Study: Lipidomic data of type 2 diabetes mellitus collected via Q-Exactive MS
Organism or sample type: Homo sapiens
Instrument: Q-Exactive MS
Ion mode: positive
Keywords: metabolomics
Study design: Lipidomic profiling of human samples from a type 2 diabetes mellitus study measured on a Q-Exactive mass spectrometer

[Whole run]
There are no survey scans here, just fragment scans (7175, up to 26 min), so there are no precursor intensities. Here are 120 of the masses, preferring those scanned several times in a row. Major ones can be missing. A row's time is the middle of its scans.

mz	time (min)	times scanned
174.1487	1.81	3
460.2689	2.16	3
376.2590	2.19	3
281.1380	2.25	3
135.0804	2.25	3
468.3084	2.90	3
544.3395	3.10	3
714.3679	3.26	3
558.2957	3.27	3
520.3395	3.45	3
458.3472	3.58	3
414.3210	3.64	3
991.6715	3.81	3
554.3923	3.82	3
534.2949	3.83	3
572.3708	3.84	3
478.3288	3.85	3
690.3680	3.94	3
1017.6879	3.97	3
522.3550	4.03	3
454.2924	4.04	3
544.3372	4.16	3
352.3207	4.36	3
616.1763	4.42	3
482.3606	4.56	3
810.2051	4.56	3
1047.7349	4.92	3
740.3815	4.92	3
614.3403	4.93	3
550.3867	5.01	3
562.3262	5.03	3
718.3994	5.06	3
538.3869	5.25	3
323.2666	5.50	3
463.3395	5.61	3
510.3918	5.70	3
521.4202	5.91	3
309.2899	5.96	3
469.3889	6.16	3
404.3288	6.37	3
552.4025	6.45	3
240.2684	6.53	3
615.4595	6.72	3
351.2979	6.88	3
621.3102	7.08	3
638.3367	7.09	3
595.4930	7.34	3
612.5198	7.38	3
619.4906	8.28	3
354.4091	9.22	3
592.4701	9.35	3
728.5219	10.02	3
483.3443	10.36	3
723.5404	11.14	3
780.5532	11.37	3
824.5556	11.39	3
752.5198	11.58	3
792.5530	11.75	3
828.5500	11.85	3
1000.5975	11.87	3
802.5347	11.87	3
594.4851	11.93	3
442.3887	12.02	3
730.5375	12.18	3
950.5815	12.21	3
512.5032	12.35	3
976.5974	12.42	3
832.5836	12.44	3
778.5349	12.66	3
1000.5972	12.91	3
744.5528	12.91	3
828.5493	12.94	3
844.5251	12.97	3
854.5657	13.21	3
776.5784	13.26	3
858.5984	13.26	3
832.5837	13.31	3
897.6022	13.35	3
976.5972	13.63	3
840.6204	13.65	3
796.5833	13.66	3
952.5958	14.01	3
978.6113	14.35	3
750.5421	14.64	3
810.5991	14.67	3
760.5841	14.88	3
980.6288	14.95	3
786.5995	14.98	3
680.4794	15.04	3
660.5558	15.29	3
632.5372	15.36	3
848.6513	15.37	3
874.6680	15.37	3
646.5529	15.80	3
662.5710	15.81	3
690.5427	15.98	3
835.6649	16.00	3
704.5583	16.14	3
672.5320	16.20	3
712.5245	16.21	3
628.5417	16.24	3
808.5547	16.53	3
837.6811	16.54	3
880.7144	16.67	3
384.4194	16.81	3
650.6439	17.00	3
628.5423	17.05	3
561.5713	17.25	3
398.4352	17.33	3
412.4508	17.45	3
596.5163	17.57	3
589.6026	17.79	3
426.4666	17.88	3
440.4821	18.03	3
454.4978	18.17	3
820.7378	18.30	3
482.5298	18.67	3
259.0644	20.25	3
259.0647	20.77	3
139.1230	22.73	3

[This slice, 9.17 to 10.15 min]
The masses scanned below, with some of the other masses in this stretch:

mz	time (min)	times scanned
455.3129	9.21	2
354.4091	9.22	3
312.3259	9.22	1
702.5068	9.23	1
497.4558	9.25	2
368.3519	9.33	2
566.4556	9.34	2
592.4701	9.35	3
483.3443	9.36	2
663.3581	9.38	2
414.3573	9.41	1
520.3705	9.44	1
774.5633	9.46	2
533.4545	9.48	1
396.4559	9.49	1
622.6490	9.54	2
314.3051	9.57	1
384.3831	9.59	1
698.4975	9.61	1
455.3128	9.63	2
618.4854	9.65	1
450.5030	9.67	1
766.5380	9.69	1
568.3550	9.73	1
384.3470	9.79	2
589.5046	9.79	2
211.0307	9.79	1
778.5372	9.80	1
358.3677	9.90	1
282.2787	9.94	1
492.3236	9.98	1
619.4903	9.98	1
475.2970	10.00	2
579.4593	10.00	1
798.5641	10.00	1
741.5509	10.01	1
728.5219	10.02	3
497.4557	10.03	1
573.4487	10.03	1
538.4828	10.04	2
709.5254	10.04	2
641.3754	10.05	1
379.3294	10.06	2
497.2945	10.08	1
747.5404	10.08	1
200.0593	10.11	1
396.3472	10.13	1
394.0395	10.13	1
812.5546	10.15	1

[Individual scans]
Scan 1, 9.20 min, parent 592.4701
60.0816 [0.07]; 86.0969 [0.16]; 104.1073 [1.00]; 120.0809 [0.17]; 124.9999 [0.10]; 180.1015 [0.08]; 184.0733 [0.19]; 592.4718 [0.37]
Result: Probably LPC O-24:1, C32H66NO6P, as [M+H]+.
Fragment ions:
  60.0816: C3H10N+
  86.0969: C5H12N+
  104.1073: C5H14NO+
  120.0809: C8H10N+
  124.9999: C2H6O4P+
  180.1015: C10H14NO2+
  184.0733: C5H15NO4P+
  592.4718: C32H67NO6P+ precursor

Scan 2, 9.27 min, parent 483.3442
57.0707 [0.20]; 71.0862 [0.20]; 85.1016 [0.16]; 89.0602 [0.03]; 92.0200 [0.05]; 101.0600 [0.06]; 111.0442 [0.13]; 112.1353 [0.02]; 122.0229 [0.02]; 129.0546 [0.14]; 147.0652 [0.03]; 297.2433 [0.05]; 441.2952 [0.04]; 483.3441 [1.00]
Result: Likely formula C29H48O4 ([M+Na]+, ion C29H48NaO4+). Another ion of the same compound would help confirm this.
Fragment ions:
  57.0707: C4H9+
  71.0862: C5H11+
  85.1016: C6H13+
  101.0600: C5H9O2+
  111.0442: C6H7O2+
  129.0546: C6H9O3+
  147.0652: C6H11O4+
  297.2433: C18H33O3+
  483.3441: C29H48NaO4+ precursor

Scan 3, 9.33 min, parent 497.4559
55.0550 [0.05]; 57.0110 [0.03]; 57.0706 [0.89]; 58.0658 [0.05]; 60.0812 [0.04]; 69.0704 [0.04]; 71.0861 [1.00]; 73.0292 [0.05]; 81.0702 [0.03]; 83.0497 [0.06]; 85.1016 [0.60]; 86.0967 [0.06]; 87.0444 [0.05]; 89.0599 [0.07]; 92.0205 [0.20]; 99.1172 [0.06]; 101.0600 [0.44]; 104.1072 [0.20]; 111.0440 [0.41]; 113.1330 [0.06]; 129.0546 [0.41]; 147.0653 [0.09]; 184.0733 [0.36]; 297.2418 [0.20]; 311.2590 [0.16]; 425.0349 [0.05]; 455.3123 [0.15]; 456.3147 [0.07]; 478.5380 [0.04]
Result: Low-mass fragments fit 147.0653 C6H11O4+, 129.0546 C6H9O3+, 113.1330 C8H17+, 111.0440 C6H7O2+, 104.1072 C5H14NO+, 101.0600 C5H9O2+, 99.1172 C7H15+, 89.0599 C4H9O2+, 87.0444 C4H7O2+, 86.0967 C5H12N+, 85.1016 C6H13+, 83.0497 C5H7O+, 71.0861 C5H11+. Commonly read as 104.1072 (choline), though other structures fit.

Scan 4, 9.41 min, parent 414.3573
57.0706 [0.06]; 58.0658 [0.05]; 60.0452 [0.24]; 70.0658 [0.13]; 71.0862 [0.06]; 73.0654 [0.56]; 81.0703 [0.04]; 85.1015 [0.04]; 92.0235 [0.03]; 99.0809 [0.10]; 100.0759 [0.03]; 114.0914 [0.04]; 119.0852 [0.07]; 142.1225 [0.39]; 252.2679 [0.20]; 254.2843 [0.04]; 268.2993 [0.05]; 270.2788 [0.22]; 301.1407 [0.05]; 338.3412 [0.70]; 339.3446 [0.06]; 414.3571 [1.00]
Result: Ion formula C24H48NO4+; adduct and structure open.
Fragment ions:
  57.0706: C4H9+
  58.0658: C3H8N+
  60.0452: C2H6NO+
  70.0658: C4H8N+
  71.0862: C5H11+
  73.0654: C4H9O+
  81.0703: C6H9+
  85.1015: C6H13+
  99.0809: C6H11O+
  100.0759: C5H10NO+
  114.0914: C6H12NO+
  119.0852: C9H11+
  142.1225: C8H16NO+
  254.2843: C17H36N+
  270.2788: C17H36NO+
  414.3571: C24H48NO4+ precursor

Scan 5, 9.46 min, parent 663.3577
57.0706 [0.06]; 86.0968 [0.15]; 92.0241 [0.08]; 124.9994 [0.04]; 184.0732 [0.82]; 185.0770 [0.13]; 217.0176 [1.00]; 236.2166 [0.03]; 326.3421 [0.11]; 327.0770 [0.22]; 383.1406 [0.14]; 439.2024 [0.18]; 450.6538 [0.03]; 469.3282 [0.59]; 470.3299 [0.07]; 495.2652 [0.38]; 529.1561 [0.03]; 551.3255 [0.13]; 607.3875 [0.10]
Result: Low-mass fragments fit 92.0241 C4H2N3+, 86.0968 C5H12N+, 57.0706 C4H9+.

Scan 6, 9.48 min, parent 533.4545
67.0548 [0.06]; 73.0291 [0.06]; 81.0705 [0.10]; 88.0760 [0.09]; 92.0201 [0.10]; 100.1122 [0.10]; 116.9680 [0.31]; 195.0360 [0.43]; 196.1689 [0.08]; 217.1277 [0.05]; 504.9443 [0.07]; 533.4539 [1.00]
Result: Best ion formula, uncertain: C32H62NaO4+. Another ion of the same compound would help confirm this.

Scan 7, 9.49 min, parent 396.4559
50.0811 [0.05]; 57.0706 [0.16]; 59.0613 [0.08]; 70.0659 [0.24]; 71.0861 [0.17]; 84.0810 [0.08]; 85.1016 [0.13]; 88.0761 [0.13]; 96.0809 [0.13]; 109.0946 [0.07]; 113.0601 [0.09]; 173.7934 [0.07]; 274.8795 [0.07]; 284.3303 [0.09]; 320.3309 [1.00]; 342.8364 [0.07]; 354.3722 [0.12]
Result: Low-mass fragments fit 113.0601 C6H9O2+, 96.0809 C6H10N+, 88.0761 C4H10NO+, 85.1016 C6H13+, 84.0810 C5H10N+, 71.0861 C5H11+.

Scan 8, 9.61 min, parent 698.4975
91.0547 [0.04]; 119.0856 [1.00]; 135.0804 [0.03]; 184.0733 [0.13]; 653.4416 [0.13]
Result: Best ion formula, uncertain: C42H68NO7+. This scan alone may not settle the call.
Chance of each structure for C42H64O7 [M+NH4]+:
  21% CCCCCCCCCCCCCCCCCC(=O)OCC(O)C1OC(c2ccc(C)c(C)c2)OC2COC(c3ccc(C)c(C)c3)OC21
  79% none of these
Fragment ions:
  119.0856: C9H11+
  653.4416: C40H61O7+ (loss of C2H7N)

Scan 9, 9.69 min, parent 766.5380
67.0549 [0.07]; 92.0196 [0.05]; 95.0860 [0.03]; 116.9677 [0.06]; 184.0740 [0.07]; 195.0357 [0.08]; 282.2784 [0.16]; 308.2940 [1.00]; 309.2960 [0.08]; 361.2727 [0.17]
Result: Best ion formula, uncertain: C43H77NO8P+. This scan alone may not settle the call.

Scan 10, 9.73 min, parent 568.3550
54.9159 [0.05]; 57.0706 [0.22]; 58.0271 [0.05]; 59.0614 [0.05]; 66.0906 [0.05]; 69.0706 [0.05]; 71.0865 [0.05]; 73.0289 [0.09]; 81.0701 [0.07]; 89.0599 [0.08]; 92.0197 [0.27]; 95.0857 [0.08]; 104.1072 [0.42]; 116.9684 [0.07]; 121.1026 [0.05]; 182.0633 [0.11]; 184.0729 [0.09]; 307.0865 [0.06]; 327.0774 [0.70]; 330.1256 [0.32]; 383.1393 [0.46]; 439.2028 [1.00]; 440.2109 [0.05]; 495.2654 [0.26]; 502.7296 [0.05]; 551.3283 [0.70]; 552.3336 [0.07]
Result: Best ion formula, uncertain: C34H51NO4P+.

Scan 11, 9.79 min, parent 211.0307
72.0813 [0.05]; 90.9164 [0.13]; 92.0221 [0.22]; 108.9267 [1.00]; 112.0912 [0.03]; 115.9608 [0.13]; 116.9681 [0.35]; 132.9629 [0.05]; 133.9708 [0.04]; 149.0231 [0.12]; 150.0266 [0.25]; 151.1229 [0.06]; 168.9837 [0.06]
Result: Reads as inorganic or metal-containing ion.

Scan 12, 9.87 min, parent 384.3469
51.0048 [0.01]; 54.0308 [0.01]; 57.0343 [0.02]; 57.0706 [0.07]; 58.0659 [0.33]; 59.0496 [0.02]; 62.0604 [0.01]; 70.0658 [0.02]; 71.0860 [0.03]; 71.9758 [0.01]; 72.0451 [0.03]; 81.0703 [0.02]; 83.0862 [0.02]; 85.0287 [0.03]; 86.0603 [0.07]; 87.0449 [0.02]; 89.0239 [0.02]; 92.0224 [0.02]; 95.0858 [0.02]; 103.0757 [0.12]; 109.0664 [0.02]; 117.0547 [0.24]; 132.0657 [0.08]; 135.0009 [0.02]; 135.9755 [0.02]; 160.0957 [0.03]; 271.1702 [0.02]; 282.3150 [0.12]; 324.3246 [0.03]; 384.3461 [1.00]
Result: Ion formula C23H46NO3+; adduct and structure open.
Fragment ions:
  57.0343: C3H5O+
  57.0706: C4H9+
  58.0659: C3H8N+
  59.0496: C3H7O+
  62.0604: C2H8NO+
  70.0658: C4H8N+
  71.0860: C5H11+
  72.0451: C3H6NO+
  81.0703: C6H9+
  83.0862: C6H11+
  85.0287: C4H5O2+
  86.0603: C4H8NO+
  87.0449: C4H7O2+
  89.0239: C3H5O3+
  95.0858: C7H11+
  103.0757: C5H11O2+
  117.0547: C5H9O3+
  132.0657: C5H10NO3+
  384.3461: C23H46NO3+ precursor

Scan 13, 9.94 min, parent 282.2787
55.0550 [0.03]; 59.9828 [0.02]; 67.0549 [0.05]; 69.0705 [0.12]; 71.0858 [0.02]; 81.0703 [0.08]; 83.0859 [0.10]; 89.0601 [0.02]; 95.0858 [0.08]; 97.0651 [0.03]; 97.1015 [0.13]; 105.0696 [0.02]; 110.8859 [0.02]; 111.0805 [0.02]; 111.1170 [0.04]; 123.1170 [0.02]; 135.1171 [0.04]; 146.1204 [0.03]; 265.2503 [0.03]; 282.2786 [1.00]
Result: Ion formula C18H36NO+; adduct and structure open. Likely class: Fatty Acyls.
Fragment ions:
  55.0550: C4H7+
  67.0549: C5H7+
  69.0705: C5H9+
  71.0858: C5H11+
  81.0703: C6H9+
  83.0859: C6H11+
  95.0858: C7H11+
  97.0651: C6H9O+
  97.1015: C7H13+
  105.0696: C8H9+
  111.0805: C7H11O+
  111.1170: C8H15+
  123.1170: C9H15+
  135.1171: C10H15+
  282.2786: C18H36NO+ precursor

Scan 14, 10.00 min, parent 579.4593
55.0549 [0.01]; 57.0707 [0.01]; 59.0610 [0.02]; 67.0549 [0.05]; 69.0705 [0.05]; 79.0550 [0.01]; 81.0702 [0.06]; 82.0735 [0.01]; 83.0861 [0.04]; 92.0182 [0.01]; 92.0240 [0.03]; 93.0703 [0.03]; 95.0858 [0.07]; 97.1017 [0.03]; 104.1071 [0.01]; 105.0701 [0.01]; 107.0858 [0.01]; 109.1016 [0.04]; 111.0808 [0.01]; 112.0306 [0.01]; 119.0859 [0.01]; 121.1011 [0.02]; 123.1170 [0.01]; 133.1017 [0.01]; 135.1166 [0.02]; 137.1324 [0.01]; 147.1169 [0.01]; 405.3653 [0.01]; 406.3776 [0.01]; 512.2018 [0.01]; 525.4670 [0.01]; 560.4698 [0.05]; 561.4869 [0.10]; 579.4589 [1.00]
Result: Low-mass fragments fit 147.1169 C11H15+, 137.1324 C10H17+, 133.1017 C10H13+, 123.1170 C9H15+, 121.1011 C9H13+, 119.0859 C9H11+, 111.0808 C7H11O+, 109.1016 C8H13+, 107.0858 C8H11+, 105.0701 C8H9+, 104.1071 C5H14NO+, 97.1017 C7H13+, 95.0858 C7H11+, 93.0703 C7H9+, 83.0861 C6H11+, 81.0702 C6H9+, 69.0705 C5H9+, 67.0549 C5H7+, 59.0610 C2H7N2+.

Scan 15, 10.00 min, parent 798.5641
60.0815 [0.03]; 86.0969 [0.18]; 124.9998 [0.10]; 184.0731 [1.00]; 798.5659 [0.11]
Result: Lipid PC 36:4;O (C44H80NO9P, [M+H]+); chains and positions are not fixed.
Fragment ions:
  86.0969: C5H12N+
  124.9998: C2H6O4P+
  184.0731: C5H15NO4P+
  798.5659: C44H81NO9P+ precursor

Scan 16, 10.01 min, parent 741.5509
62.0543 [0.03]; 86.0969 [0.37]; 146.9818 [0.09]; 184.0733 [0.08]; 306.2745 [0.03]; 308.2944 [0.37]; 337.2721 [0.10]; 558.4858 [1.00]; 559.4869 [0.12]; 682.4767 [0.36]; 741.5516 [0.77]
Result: Likely formula C39H79N2O7P ([M+Na]+, ion C39H79N2NaO7P+).
Fragment ions:
  86.0969: C5H12N+
  146.9818: C2H5NaO4P+
  337.2721: C19H38NaO3+
  558.4858: C34H65NNaO3+
  741.5516: C39H79N2NaO7P+ precursor

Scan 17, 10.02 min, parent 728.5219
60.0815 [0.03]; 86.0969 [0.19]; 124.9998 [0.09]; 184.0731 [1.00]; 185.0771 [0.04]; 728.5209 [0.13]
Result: Level 3: PC 32:3 | C40H74NO8P | [M+H]+.
Fragment ions:
  86.0969: C5H12N+
  124.9998: C2H6O4P+
  184.0731: C5H15NO4P+
  728.5209: C40H75NO8P+ precursor

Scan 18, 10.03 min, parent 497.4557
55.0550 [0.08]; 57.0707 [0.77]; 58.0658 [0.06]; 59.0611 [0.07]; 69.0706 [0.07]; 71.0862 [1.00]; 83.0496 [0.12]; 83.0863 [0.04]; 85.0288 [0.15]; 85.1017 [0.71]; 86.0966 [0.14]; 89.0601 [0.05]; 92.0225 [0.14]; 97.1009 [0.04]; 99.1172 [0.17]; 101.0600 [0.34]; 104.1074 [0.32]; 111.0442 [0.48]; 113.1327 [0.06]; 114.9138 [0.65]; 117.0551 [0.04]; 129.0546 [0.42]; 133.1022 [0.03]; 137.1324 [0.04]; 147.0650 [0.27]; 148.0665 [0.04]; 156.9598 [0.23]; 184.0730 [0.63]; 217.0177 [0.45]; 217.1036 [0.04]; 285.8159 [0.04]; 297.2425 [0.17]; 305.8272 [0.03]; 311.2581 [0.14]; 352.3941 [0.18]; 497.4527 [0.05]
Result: Low-mass fragments fit 129.0546 C6H9O3+, 113.1327 C8H17+, 111.0442 C6H7O2+, 104.1074 C5H14NO+, 101.0600 C5H9O2+, 99.1172 C7H15+, 89.0601 C4H9O2+, 86.0966 C5H12N+, 85.1017 C6H13+, 85.0288 C4H5O2+, 83.0496 C5H7O+, 71.0862 C5H11+, 59.0611 C2H7N2+, 58.0658 C3H8N+. Commonly read as 104.1074 (choline), though other structures fit.

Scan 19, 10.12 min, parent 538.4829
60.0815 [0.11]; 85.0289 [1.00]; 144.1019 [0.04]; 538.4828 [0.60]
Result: Ion formula C33H64NO4+; adduct and structure open.
Fragment ions:
  60.0815: C3H10N+
  85.0289: C4H5O2+
  538.4828: C33H64NO4+ precursor

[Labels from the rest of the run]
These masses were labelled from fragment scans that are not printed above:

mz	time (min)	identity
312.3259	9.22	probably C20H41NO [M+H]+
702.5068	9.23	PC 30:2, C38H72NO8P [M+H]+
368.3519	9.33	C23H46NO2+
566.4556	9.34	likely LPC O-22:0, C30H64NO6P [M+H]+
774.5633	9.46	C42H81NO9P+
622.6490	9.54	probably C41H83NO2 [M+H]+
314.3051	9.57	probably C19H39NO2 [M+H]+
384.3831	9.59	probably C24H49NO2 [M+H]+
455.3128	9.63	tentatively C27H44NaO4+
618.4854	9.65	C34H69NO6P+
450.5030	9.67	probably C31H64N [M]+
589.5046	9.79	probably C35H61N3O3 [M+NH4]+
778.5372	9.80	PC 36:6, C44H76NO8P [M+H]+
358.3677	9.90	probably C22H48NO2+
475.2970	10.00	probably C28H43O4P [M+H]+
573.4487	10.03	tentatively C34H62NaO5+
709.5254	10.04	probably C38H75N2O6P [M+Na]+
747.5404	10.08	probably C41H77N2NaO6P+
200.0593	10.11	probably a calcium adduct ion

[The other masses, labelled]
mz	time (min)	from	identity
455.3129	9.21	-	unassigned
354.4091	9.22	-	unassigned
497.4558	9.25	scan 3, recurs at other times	unassigned (perhaps background, or a peak's tail)
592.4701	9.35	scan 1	likely LPC O-24:1, C32H66NO6P [M+H]+
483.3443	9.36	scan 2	probably C29H48O4 [M+Na]+
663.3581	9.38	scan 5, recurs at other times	unassigned (perhaps background, or a peak's tail)
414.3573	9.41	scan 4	C24H48NO4+
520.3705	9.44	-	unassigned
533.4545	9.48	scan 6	tentatively C32H62NaO4+
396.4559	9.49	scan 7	unassigned
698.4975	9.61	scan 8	tentatively C42H68NO7+
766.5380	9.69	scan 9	tentatively C43H77NO8P+
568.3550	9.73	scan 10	tentatively C34H51NO4P+
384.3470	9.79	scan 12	C23H46NO3+
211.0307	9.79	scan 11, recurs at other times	probably an inorganic or metal-containing ion (perhaps background, or a peak's tail)
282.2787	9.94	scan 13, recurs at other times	C18H36NO+ (perhaps background, or a peak's tail)
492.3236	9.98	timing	probably [M+NH4]+ of the molecule that gives 475.2970 (C28H43O4P)
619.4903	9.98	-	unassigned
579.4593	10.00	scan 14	unassigned
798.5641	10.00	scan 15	PC 36:4;O, C44H80NO9P [M+H]+
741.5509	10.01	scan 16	probably C39H79N2O7P [M+Na]+
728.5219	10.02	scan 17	PC 32:3, C40H74NO8P [M+H]+
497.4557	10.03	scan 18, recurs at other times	unassigned (perhaps background, or a peak's tail)
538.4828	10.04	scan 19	C33H64NO4+
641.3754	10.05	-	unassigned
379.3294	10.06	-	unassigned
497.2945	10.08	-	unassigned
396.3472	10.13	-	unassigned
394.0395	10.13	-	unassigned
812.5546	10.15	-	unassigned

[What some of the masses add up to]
- At 10.00 min, 2 masses probably come from one molecule, C28H43O4P: 475.2970 [M+H]+ and 492.3236 [M+NH4]+.